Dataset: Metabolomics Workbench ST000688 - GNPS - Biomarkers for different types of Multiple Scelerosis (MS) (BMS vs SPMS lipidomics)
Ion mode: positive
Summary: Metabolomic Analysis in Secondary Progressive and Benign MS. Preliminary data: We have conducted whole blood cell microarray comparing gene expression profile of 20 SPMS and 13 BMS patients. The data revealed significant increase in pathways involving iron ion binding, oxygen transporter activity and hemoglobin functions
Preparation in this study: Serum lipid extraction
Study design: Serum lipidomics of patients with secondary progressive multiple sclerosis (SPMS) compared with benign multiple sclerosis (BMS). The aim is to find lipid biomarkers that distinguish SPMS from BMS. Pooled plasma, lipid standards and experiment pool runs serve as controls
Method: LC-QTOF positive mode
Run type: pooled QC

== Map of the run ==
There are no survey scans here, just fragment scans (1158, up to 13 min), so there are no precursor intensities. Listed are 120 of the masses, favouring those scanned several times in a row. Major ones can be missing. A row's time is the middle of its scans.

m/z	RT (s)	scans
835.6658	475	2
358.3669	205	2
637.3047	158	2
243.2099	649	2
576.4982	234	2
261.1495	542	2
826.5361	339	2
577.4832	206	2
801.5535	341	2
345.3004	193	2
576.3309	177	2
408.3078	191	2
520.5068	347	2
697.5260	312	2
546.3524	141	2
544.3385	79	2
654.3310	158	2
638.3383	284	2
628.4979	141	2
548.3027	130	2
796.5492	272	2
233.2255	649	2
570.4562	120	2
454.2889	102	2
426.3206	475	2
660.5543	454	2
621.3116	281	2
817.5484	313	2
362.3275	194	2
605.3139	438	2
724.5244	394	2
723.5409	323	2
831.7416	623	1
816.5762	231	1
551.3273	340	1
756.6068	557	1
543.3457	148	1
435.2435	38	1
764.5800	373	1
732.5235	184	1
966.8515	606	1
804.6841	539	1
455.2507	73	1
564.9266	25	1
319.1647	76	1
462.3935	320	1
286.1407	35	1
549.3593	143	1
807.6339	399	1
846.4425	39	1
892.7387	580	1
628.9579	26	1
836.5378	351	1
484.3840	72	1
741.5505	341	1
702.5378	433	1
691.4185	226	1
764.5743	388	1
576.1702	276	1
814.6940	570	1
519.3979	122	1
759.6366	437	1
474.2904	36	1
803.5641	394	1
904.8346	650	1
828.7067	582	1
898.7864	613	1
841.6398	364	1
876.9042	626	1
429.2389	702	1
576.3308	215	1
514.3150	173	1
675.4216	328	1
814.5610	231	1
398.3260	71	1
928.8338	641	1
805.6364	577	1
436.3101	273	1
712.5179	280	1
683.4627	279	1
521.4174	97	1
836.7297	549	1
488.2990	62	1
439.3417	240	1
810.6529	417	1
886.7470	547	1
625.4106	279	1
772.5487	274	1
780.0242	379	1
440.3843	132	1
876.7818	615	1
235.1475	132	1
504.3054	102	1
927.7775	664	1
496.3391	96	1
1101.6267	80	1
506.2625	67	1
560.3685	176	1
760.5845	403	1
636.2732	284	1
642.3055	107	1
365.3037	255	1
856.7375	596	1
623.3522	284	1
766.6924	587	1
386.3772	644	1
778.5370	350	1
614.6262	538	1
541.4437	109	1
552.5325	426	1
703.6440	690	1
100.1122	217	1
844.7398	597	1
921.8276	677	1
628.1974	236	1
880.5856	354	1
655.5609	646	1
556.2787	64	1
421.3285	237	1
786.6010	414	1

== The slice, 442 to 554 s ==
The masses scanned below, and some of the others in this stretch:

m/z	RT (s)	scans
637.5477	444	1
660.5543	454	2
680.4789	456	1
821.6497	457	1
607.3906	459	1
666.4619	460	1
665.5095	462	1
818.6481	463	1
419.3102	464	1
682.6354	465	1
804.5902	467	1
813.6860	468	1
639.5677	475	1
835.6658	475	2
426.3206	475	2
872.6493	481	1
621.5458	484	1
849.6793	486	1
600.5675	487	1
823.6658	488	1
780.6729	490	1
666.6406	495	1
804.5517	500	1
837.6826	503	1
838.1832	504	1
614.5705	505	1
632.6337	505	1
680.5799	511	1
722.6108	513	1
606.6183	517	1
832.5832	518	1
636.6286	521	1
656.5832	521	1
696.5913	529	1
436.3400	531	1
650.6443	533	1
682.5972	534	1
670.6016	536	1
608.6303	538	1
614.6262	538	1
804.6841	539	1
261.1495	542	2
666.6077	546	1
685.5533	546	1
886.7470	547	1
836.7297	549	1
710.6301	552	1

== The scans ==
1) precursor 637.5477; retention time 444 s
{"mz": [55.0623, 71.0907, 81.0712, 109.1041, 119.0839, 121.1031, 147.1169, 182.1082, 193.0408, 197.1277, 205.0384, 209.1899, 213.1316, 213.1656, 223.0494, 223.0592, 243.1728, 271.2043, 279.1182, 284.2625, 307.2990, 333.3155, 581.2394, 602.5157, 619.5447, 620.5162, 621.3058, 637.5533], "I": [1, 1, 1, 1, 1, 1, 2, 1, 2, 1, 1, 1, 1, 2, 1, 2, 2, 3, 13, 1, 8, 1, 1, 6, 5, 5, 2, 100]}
Small ions: 147.1169 C11H15+. No formula scored well. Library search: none.

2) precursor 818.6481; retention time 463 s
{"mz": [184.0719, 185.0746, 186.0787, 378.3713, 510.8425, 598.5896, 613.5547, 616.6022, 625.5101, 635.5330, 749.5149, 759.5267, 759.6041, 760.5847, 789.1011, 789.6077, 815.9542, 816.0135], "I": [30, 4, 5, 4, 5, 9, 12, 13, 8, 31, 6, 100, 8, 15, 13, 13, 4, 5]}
Best ion formula, uncertain: C47H89NNaO8+. Another ion of the same compound would help confirm this.
Peaks: m/z 789.6077 C45H84NNaO8+• | m/z 760.5847 C44H81NaO8+• | m/z 759.6041 C45H84NaO7+ (C2H5NO lost)

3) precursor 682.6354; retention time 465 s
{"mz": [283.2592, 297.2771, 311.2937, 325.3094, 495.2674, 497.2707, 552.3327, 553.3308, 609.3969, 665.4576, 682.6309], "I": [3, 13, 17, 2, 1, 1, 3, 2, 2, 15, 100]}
Best ion formula, uncertain: C42H84NO5+.
Peaks: m/z 682.6309 precursor | m/z 325.3094 C21H41O2+ | m/z 311.2937 C20H39O2+ | m/z 297.2771 C19H37O2+

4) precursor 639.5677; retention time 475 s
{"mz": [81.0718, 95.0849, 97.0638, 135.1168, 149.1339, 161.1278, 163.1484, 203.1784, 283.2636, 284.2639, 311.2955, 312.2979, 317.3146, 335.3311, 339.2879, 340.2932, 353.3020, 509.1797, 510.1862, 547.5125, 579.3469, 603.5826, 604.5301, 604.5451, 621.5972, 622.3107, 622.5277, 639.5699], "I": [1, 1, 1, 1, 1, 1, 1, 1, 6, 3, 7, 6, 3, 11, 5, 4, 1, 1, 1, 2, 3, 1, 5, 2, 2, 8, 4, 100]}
Precursor loses H2O + NH3 to 604.5301. Small ions: 163.1484 C12H19+, 135.1168 C10H15+, 95.0849 C7H11+. No formula scored well. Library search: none.

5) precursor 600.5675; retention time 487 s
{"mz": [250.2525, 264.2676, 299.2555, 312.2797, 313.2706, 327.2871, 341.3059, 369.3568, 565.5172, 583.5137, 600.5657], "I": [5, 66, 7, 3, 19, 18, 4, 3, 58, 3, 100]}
Best ion formula, uncertain: C38H75NNaO2+. Another ion of the same compound would help confirm this.
Peaks: m/z 600.5657 precursor | m/z 250.2525 C17H32N+

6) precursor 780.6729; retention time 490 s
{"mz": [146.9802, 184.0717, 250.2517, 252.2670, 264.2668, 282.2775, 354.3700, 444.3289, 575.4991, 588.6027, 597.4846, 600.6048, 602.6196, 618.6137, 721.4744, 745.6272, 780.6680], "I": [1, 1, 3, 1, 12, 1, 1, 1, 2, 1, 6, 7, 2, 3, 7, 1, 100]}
C47H90NO7+; most likely C47H91NO8 as [M+H-H2O]+. No structure assigned.
Peaks: m/z 780.6680 precursor | m/z 745.6272 C47H85O6+ (H2O + NH3 lost) | m/z 618.6137 C41H80NO2+ | m/z 602.6196 C41H80NO+ | m/z 600.6048 C41H78NO+ | m/z 588.6027 C40H78NO+ | m/z 575.4991 C37H67O4+ | m/z 444.3289 C24H46NO6+ | m/z 354.3700 C23H48NO+ | m/z 282.2775 C18H36NO+ | m/z 264.2668 C18H34N+ | m/z 252.2670 C17H34N+ | m/z 250.2517 C17H32N+

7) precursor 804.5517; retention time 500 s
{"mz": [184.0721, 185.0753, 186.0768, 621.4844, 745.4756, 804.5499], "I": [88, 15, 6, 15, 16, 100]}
[M+H]+ of PC 38:7, C46H78NO8P.
Peaks: m/z 804.5499 precursor | m/z 745.4756 C43H70O8P+ (C3H9N lost) | m/z 184.0721 C5H15NO4P+

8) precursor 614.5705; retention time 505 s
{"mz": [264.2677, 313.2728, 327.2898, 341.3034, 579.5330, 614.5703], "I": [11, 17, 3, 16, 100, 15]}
Tentative: DG 16:0_18:0 (C37H72O5, [M+NH4]+).
Peaks: m/z 614.5703 precursor | m/z 579.5330 C37H71O4+ (H2O + NH3 lost) | m/z 341.3034 C21H41O3+ | m/z 327.2898 C20H39O3+ | m/z 313.2728 C19H37O3+

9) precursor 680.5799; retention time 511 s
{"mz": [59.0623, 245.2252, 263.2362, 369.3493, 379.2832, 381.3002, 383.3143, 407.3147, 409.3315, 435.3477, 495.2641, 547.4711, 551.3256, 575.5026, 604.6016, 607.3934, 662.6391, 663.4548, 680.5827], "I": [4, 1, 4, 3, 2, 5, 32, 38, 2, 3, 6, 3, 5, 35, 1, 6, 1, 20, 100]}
Lipid: TG 38:2 (C41H74O6, [M+NH4]+).
Peaks: m/z 680.5827 precursor | m/z 575.5026 C37H67O4+ | m/z 547.4711 C35H63O4+ | m/z 435.3477 C27H47O4+ | m/z 409.3315 C25H45O4+ | m/z 407.3147 C25H43O4+ | m/z 383.3143 C23H43O4+ | m/z 381.3002 C23H41O4+ | m/z 379.2832 C23H39O4+ | m/z 369.3493 C27H45+ | m/z 263.2362 C18H31O+

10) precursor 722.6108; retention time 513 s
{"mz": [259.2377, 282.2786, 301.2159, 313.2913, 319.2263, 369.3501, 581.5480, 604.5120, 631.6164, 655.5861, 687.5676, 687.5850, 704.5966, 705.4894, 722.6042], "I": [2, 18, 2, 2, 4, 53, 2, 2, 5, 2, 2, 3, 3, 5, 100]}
The ion is C47H80NO4+. Class: Steroids and steroid derivatives.
Peaks: m/z 722.6042 precursor | m/z 704.5966 C47H78NO3+ (H2O lost) | m/z 687.5676 C47H75O3+ (H2O + NH3 lost) | m/z 631.6164 C46H79+ (CHNO4 lost) | m/z 369.3501 C27H45+ | m/z 319.2263 C20H31O3+ | m/z 301.2159 C20H29O2+ | m/z 282.2786 C18H36NO+

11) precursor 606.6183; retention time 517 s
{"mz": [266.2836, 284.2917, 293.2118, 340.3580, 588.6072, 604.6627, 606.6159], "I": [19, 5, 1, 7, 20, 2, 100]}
The ion is C40H80NO2+. Class: Sphingolipids.
Peaks: m/z 606.6159 precursor | m/z 588.6072 C40H78NO+ (H2O lost) | m/z 340.3580 C22H46NO+ | m/z 266.2836 C18H36N+

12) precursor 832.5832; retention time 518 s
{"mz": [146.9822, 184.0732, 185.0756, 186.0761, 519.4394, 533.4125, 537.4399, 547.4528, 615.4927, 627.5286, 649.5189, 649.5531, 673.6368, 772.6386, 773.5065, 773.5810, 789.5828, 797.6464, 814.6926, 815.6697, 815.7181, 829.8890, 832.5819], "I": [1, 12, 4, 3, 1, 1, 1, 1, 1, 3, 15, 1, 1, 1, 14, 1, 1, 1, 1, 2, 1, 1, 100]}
C48H83NO8P+; most likely C48H82NO8P as [M+H]+. No structure assigned.
Peaks: m/z 832.5819 precursor | m/z 789.5828 C47H82O7P+ (HNCO lost) | m/z 773.5810 C47H82O6P+ (CHNO2 lost) | m/z 773.5065 C45H74O8P+ (C3H9N lost) | m/z 533.4125 C33H58O3P+ | m/z 184.0732 C5H15NO4P+

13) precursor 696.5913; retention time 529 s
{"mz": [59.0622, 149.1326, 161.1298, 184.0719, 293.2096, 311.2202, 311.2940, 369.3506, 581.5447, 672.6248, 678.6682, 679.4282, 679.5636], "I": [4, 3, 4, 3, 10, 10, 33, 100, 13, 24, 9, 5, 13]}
C45H78NO4+; most likely C45H74O4 as [M+NH4]+. No structure assigned.
Peaks: m/z 679.5636 C45H75O4+ (NH3 lost) | m/z 581.5447 C37H73O4+ | m/z 369.3506 C27H45+ | m/z 311.2940 C20H39O2+ | m/z 311.2202 C18H31O4+ | m/z 293.2096 C18H29O3+

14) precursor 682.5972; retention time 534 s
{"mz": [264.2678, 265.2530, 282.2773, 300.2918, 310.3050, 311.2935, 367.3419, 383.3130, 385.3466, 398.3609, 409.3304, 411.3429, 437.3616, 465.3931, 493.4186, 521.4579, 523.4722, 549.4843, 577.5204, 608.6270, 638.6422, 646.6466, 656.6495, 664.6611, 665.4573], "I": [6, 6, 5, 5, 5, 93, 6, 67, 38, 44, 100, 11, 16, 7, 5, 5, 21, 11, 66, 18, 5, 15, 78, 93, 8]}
The ion is C41H80NO6+. Class: Glycerolipids.
Peaks: m/z 549.4843 C35H65O4+ | m/z 523.4722 C33H63O4+ | m/z 521.4579 C33H61O4+ | m/z 465.3931 C29H53O4+ | m/z 437.3616 C27H49O4+ | m/z 411.3429 C25H47O4+ | m/z 409.3304 C25H45O4+ | m/z 398.3609 C24H48NO3+ | m/z 383.3130 C23H43O4+ | m/z 311.2935 C20H39O2+ | m/z 282.2773 C18H36NO+ | m/z 265.2530 C18H33O+ | m/z 264.2678 C18H34N+

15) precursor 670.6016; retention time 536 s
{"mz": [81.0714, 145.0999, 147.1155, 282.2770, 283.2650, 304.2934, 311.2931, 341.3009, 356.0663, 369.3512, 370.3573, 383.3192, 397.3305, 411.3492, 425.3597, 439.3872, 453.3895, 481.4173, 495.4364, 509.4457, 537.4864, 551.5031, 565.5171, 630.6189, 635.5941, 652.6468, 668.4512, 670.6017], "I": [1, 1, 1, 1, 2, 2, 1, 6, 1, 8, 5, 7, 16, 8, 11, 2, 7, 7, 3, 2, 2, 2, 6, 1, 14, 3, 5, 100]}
triacylglycerol; TG 37:0; C40H76O6; [M+NH4]+.
Peaks: m/z 670.6017 precursor | m/z 565.5171 C36H69O4+ | m/z 551.5031 C35H67O4+ | m/z 537.4864 C34H65O4+ | m/z 495.4364 C31H59O4+ | m/z 453.3895 C28H53O4+ | m/z 425.3597 C26H49O4+ | m/z 411.3492 C25H47O4+ | m/z 397.3305 C24H45O4+ | m/z 311.2931 C20H39O2+ | m/z 145.0999 C11H13+

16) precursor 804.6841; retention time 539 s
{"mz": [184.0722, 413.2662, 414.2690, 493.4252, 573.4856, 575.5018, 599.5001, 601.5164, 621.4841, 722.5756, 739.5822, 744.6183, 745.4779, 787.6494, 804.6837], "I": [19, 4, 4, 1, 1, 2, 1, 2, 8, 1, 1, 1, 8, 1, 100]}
C46H95NO7P+; most likely C46H94NO7P as [M+H]+. No structure assigned. Class: Glycerophospholipids.
Peaks: m/z 804.6837 precursor | m/z 621.4841 C34H70O7P+ | m/z 184.0722 C5H15NO4P+

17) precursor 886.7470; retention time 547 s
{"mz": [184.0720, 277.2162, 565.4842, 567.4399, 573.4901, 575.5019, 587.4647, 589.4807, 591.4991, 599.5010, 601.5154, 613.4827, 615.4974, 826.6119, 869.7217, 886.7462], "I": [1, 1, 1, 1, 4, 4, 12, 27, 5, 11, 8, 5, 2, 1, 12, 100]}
Best ion formula, uncertain: C55H100NO7+.
Peaks: m/z 886.7462 precursor | m/z 869.7217 C55H97O7+ (NH3 lost) | m/z 615.4974 C39H67O5+ | m/z 613.4827 C39H65O5+ | m/z 601.5154 C39H69O4+ | m/z 599.5010 C39H67O4+ | m/z 591.4991 C37H67O5+ | m/z 589.4807 C37H65O5+ | m/z 587.4647 C37H63O5+ | m/z 575.5019 C37H67O4+ | m/z 573.4901 C37H65O4+ | m/z 277.2162 C18H29O2+

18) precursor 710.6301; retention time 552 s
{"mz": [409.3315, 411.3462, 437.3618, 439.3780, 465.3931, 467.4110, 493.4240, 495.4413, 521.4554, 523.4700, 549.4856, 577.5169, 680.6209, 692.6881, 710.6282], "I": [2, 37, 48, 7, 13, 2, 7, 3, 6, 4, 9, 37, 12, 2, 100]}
The ion is C43H84NO6+.
Peaks: m/z 710.6282 precursor | m/z 680.6209 C42H82NO5+ (CH2O lost) | m/z 577.5169 C37H69O4+ | m/z 549.4856 C35H65O4+ | m/z 523.4700 C33H63O4+ | m/z 521.4554 C33H61O4+ | m/z 495.4413 C31H59O4+ | m/z 493.4240 C31H57O4+ | m/z 467.4110 C29H55O4+ | m/z 465.3931 C29H53O4+ | m/z 439.3780 C27H51O4+ | m/z 437.3618 C27H49O4+ | m/z 411.3462 C25H47O4+

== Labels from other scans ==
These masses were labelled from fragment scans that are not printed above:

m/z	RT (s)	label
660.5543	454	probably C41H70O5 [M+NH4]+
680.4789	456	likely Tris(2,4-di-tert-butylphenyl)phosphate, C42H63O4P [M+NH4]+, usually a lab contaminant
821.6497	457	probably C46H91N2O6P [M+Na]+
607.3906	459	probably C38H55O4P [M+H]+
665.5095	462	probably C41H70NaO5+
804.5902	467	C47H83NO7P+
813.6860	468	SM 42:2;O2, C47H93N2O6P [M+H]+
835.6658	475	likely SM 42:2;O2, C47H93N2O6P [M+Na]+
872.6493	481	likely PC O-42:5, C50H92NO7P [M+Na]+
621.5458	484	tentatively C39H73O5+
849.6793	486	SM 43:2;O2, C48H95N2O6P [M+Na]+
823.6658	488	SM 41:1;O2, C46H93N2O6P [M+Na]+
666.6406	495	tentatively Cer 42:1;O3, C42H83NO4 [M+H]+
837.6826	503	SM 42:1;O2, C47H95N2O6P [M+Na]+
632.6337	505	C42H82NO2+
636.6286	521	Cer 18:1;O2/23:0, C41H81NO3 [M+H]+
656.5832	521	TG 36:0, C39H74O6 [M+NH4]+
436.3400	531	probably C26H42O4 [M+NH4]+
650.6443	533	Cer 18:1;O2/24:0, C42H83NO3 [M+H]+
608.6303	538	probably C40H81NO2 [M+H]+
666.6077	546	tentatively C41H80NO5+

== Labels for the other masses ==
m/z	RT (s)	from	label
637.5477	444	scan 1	unlabelled
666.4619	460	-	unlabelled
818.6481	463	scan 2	tentatively C47H89NNaO8+
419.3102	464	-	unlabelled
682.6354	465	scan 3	tentatively C42H84NO5+
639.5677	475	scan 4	unlabelled
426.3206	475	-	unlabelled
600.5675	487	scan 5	tentatively C38H75NNaO2+
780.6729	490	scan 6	probably C47H91NO8 [M+H-H2O]+
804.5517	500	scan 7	PC 38:7, C46H78NO8P [M+H]+
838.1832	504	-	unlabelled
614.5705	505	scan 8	tentatively DG 16:0_18:0 or an isomer, C37H72O5 [M+NH4]+
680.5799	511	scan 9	TG 38:2, C41H74O6 [M+NH4]+
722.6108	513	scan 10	C47H80NO4+
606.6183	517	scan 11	C40H80NO2+
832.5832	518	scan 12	probably C48H82NO8P [M+H]+
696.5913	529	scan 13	probably C45H74O4 [M+NH4]+
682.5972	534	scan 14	C41H80NO6+
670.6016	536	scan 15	TG 37:0, C40H76O6 [M+NH4]+
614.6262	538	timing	probably [M+H-2H2O]+ of the molecule that gives 650.6443 (Cer 18:1;O2/24:0)
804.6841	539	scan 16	probably C46H94NO7P [M+H]+
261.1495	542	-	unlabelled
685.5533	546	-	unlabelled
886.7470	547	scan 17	tentatively C55H100NO7+
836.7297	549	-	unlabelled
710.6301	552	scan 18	C43H84NO6+

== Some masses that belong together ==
- At 533 s, 2 masses probably come from one molecule, Cer 18:1;O2/24:0 (C42H83NO3): 650.6443 [M+H]+ and 614.6262 [M+H-2H2O]+.